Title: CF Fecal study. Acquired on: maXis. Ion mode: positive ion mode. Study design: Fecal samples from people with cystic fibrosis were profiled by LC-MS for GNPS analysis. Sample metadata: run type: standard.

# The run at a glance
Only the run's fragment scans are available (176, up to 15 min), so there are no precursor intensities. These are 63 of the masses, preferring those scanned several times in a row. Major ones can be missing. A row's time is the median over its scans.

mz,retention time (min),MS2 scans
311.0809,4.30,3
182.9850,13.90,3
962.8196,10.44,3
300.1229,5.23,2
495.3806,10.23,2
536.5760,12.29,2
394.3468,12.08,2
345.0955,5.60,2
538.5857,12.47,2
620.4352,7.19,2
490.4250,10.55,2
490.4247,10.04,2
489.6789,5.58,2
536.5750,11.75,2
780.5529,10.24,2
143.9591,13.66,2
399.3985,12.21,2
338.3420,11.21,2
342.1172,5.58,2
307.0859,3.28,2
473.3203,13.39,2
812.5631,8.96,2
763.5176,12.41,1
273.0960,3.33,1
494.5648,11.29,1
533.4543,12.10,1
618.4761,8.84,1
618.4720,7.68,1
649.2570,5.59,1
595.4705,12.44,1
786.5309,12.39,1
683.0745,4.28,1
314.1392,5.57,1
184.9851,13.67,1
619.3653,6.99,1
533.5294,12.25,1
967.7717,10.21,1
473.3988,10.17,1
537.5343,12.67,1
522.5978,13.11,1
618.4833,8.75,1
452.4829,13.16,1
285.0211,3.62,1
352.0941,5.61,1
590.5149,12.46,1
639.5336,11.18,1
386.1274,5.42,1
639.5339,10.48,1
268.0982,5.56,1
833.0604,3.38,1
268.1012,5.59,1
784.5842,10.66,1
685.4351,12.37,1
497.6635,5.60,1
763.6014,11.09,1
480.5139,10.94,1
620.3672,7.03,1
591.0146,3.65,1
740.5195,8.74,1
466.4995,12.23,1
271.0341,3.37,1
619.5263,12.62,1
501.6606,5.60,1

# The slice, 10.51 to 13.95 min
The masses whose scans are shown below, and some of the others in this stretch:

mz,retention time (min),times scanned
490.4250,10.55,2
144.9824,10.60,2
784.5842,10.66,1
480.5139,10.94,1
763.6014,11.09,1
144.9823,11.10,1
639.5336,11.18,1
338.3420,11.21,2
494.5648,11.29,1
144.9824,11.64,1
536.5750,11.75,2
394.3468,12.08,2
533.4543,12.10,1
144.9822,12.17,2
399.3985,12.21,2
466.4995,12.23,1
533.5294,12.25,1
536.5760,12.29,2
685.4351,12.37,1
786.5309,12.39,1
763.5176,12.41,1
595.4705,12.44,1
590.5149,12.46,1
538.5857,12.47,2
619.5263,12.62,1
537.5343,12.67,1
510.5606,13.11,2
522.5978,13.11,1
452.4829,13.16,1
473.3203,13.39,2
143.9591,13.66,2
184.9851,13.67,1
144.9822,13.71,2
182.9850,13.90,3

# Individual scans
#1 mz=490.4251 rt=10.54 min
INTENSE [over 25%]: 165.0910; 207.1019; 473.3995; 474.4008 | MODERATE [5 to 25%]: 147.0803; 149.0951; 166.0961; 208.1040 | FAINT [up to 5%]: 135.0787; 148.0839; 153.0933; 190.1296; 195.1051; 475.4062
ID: Likely alpha-TOCHOPHERYL ACETATE, CC(=O)Oc1c(C)c(C)c2c(c1C)CCC(C)(CCCC(C)CCCC(C)CCCC(C)C)O2 or a close isomer (C31H52O3, [M+NH4]+). Estimated probability 0.79. Class: Prenol lipids.
Peak formulas, by exact mass: 473.3995 = C31H53O3+ (loss of NH3); 207.1019 = C12H15O3+; 165.0910 = C10H13O2+; 149.0951 = C10H13O+; 147.0803 = C10H11O+

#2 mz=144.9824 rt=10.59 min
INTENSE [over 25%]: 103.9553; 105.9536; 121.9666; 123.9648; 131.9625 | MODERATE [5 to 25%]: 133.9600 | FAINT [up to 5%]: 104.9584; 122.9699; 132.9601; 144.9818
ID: Reads as inorganic or metal-containing ion. Estimated probability 0.80.

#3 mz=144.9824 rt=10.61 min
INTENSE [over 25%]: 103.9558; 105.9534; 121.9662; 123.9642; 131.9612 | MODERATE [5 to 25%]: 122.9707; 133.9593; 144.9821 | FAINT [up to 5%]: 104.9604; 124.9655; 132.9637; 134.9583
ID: Reads as inorganic or metal-containing ion. Estimated probability 0.80.

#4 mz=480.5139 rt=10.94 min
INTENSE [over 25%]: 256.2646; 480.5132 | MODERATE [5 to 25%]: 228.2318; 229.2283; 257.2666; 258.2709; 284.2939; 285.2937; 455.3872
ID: Likely formula C32H65NO ([M+H]+, ion C32H66NO+).

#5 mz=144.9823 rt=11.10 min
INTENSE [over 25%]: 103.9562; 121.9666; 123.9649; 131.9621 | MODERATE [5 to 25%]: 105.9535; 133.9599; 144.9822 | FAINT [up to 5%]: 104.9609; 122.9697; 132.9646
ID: Reads as inorganic or metal-containing ion. Estimated probability 0.80.

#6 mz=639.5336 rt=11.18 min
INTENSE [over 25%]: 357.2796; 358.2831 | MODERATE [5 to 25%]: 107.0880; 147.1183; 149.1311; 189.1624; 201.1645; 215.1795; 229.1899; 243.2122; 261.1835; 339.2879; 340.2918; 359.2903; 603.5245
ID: Best ion formula, uncertain: C42H71O4+. Estimated probability 0.60.
Peak formulas, by exact mass: 357.2796 = C24H37O2+; 339.2879 = C21H39O3+; 261.1835 = C17H25O2+; 215.1795 = C16H23+; 201.1645 = C15H21+; 189.1624 = C14H21+

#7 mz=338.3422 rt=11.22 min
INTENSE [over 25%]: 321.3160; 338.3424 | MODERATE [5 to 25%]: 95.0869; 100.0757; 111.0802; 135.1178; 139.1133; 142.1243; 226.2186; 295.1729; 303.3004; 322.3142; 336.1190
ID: Tentatively the lipid FA 22:1 amide (C22H43NO, [M+H]+).

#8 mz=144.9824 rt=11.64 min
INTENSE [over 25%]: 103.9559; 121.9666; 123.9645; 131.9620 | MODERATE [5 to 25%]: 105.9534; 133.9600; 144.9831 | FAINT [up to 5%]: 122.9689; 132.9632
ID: Reads as inorganic or metal-containing ion. Estimated probability 0.80.

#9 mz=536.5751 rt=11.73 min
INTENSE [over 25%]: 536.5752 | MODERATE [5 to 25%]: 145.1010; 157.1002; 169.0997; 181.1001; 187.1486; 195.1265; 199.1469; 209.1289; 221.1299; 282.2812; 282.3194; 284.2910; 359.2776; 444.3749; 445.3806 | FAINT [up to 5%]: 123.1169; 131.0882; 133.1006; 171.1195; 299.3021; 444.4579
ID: Best ion formula, uncertain: C36H74NO+. A better scan would help confirm this.

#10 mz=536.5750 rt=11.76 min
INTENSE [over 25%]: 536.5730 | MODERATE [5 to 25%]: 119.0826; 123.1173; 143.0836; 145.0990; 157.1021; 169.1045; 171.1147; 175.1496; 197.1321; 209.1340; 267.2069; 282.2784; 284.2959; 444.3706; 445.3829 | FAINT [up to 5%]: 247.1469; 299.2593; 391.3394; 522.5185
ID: Best ion formula, uncertain: C36H74NO+. A better scan would help confirm this.

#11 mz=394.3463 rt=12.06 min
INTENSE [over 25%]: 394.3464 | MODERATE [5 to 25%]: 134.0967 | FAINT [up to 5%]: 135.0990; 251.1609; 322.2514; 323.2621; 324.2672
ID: [M+H]+ of C28H43N, probably DODPA, CC(C)(C)CC(C)(C)c1ccc(Nc2ccc(C(C)(C)CC(C)(C)C)cc2)cc1. Estimated probability 0.70.
Possible structures for C28H43N [M+H]+ (probability): 70% DODPA, CC(C)(C)CC(C)(C)c1ccc(Nc2ccc(C(C)(C)CC(C)(C)C)cc2)cc1; 12% CCCCCC(C)(C)c1ccc(Nc2ccc(C(C)(C)CCCCC)cc2)cc1; 4% CCC(C)(C)C(C)(C)c1ccc(Nc2ccc(C(C)(C)C(C)(C)CC)cc2)cc1; 14% not listed
Peak formulas, by exact mass: 394.3464 = C28H44N+ precursor; 324.2672 = C23H34N+ (piece *C(C)(C)c1ccc(Nc2ccc(C(C)(C)CC(C)(C)C)cc2)cc1); 323.2621 = C23H33N+•; 322.2514 = C23H32N+ (piece *C(C)(C)c1ccc(Nc2ccc(C(C)(C)CC(C)(C)C)cc2)cc1); 134.0967 = C9H12N+

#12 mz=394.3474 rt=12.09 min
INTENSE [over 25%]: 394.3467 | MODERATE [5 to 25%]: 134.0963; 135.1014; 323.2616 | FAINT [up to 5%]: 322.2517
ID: [M+H]+ of C28H43N, probably DODPA, CC(C)(C)CC(C)(C)c1ccc(Nc2ccc(C(C)(C)CC(C)(C)C)cc2)cc1. Estimated probability 0.71. Class: Benzene and substituted derivatives.
Possible structures for C28H43N [M+H]+ (probability): 71% DODPA, CC(C)(C)CC(C)(C)c1ccc(Nc2ccc(C(C)(C)CC(C)(C)C)cc2)cc1; 12% CCCCCC(C)(C)c1ccc(Nc2ccc(C(C)(C)CCCCC)cc2)cc1; 4% CCC(C)(C)C(C)(C)c1ccc(Nc2ccc(C(C)(C)C(C)(C)CC)cc2)cc1; 13% not listed
Peak formulas, by exact mass: 394.3467 = C28H44N+ precursor; 323.2616 = C23H33N+•; 322.2517 = C23H32N+ (piece *C(C)(C)c1ccc(Nc2ccc(C(C)(C)CC(C)(C)C)cc2)cc1); 134.0963 = C9H12N+

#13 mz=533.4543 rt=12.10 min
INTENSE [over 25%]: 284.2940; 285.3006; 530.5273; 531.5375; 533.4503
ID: Best ion formula, uncertain: C32H62NaO4+. This ion alone may not settle the call. Some main peaks are unassigned, so the spectrum may be mixed.

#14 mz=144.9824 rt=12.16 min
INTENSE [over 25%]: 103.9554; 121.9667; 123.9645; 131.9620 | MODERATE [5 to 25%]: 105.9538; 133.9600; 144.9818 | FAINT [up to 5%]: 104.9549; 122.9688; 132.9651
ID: Reads as inorganic or metal-containing ion. Estimated probability 0.80.

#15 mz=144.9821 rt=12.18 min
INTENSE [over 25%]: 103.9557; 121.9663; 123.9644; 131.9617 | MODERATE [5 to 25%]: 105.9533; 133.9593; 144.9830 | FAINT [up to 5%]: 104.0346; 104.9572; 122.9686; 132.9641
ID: Reads as inorganic or metal-containing ion. Estimated probability 0.80.

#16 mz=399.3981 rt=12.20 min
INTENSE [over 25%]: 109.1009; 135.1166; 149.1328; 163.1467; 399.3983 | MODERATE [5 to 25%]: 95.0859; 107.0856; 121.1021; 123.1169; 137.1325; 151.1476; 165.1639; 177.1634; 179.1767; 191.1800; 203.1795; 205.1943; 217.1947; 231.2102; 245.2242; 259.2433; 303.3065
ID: Best ion formula, uncertain: C29H51+. Estimated probability 0.85.
Peak formulas, by exact mass: 399.3983 = C29H51+ precursor; 259.2433 = C19H31+; 231.2102 = C17H27+; 217.1947 = C16H25+; 205.1943 = C15H25+; 203.1795 = C15H23+; 191.1800 = C14H23+; 177.1634 = C13H21+; 165.1639 = C12H21+; 151.1476 = C11H19+; 149.1328 = C11H17+; 137.1325 = C10H17+; 135.1166 = C10H15+; 123.1169 = C9H15+; 109.1009 = C8H13+; 107.0856 = C8H11+; 95.0859 = C7H11+

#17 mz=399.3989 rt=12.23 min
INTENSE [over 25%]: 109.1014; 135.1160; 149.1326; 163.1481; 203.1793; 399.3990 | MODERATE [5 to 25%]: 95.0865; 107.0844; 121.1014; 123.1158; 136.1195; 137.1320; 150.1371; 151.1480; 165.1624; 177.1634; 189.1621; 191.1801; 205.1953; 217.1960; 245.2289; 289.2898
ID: Best ion formula, uncertain: C29H51+. Estimated probability 0.85.
Peak formulas, by exact mass: 399.3990 = C29H51+ precursor; 289.2898 = C21H37+; 217.1960 = C16H25+; 205.1953 = C15H25+; 203.1793 = C15H23+; 191.1801 = C14H23+; 177.1634 = C13H21+; 163.1481 = C12H19+; 151.1480 = C11H19+; 149.1326 = C11H17+; 137.1320 = C10H17+; 135.1160 = C10H15+; 123.1158 = C9H15+; 121.1014 = C9H13+; 109.1014 = C8H13+; 107.0844 = C8H11+

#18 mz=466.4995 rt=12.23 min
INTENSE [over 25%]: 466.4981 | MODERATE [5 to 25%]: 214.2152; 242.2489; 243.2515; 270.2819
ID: Tentatively N-tetradecylheptadecanamide, CCCCCCCCCCCCCCCCC(=O)NCCCCCCCCCCCCCC or a related isomer (C31H63NO, [M+H]+). Estimated probability 0.61. Class: Fatty Acyls.
Peak formulas, by exact mass: 466.4981 = C31H64NO+ precursor; 242.2489 = C15H32NO+; 214.2152 = C13H28NO+

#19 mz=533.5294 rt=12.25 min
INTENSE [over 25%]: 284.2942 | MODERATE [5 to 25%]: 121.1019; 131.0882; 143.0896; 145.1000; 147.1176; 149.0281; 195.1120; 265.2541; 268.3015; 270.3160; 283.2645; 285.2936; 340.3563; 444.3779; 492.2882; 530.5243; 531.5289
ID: Best ion formula, uncertain: C36H69O2+. Some main peaks are unassigned, so the spectrum may be mixed.

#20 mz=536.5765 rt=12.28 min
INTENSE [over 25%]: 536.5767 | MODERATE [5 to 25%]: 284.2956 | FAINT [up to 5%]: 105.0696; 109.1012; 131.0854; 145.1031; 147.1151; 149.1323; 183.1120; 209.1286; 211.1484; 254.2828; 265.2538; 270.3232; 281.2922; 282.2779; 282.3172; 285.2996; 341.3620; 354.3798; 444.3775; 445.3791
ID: Best ion formula, uncertain: C36H74NO+.

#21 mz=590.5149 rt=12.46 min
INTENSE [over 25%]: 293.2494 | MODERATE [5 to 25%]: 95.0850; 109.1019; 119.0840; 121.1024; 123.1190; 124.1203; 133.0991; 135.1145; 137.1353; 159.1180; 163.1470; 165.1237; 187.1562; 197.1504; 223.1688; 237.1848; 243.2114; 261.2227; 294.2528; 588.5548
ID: Formula: undetermined. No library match.

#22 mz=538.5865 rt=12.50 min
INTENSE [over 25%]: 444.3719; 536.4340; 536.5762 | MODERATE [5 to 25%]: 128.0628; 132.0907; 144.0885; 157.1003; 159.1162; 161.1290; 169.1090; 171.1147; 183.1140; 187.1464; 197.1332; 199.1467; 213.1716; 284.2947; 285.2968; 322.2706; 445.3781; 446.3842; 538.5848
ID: Formula: undetermined. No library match.

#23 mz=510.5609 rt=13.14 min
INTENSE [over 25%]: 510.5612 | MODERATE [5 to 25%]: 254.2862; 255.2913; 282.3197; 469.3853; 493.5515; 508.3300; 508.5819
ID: Best ion formula, uncertain: C34H72NO+. A better scan would help confirm this.

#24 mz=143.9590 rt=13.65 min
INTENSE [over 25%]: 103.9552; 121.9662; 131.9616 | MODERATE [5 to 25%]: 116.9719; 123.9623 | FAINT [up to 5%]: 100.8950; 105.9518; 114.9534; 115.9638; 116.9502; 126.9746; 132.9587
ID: Reads as inorganic or metal-containing ion. Estimated probability 0.80.

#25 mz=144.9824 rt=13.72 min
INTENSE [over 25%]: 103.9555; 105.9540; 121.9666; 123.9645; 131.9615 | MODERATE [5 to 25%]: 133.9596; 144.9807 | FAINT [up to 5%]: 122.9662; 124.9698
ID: Reads as inorganic or metal-containing ion. Estimated probability 0.80.

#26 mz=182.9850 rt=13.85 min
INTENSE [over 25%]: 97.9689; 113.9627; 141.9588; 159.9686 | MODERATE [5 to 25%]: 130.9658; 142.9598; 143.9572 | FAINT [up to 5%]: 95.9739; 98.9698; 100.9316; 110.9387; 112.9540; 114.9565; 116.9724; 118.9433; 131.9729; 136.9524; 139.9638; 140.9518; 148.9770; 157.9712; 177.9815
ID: Reads as inorganic or metal-containing ion. Estimated probability 0.80.

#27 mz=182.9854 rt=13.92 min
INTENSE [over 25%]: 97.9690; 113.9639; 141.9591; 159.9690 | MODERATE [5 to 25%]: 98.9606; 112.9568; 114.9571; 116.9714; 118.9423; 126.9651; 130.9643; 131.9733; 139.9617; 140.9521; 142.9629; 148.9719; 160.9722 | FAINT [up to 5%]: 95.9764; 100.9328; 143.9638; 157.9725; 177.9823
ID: Reads as inorganic or metal-containing ion. Estimated probability 0.80.

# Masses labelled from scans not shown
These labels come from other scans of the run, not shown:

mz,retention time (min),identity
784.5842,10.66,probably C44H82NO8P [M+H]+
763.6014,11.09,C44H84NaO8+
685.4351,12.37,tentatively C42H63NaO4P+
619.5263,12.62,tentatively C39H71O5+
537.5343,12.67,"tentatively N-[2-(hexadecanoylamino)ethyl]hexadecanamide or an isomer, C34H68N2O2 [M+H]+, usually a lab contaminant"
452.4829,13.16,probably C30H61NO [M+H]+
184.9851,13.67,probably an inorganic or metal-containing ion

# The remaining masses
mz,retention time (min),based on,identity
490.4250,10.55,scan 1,"likely alpha-TOCHOPHERYL ACETATE or an isomer, C31H52O3 [M+NH4]+"
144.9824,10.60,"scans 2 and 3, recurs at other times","probably an inorganic or metal-containing ion (perhaps background, or a peak's tail)"
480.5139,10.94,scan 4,probably C32H65NO [M+H]+
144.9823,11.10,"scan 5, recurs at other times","probably an inorganic or metal-containing ion (perhaps background, or a peak's tail)"
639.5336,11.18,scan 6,tentatively C42H71O4+
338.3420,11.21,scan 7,"tentatively FA 22:1 amide, C22H43NO [M+H]+, usually a lab contaminant"
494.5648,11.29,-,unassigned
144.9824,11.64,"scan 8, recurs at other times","probably an inorganic or metal-containing ion (perhaps background, or a peak's tail)"
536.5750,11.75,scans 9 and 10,tentatively C36H74NO+
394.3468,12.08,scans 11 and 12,"likely DODPA, C28H43N [M+H]+, usually a lab contaminant"
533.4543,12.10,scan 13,tentatively C32H62NaO4+ (the spectrum may be mixed)
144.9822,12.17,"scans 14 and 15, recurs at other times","probably an inorganic or metal-containing ion (perhaps background, or a peak's tail)"
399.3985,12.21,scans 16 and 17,tentatively C29H51+
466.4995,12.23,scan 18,"tentatively N-tetradecylheptadecanamide or an isomer, C31H63NO [M+H]+, usually a lab contaminant"
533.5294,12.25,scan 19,tentatively C36H69O2+ (the spectrum may be mixed)
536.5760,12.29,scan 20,tentatively C36H74NO+
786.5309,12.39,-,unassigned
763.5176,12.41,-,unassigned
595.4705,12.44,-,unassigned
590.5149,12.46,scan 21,unassigned
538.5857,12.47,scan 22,unassigned
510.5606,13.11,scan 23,tentatively C34H72NO+
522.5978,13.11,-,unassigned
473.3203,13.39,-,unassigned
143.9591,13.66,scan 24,probably an inorganic or metal-containing ion
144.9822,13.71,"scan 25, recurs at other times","probably an inorganic or metal-containing ion (perhaps background, or a peak's tail)"
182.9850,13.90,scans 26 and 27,probably an inorganic or metal-containing ion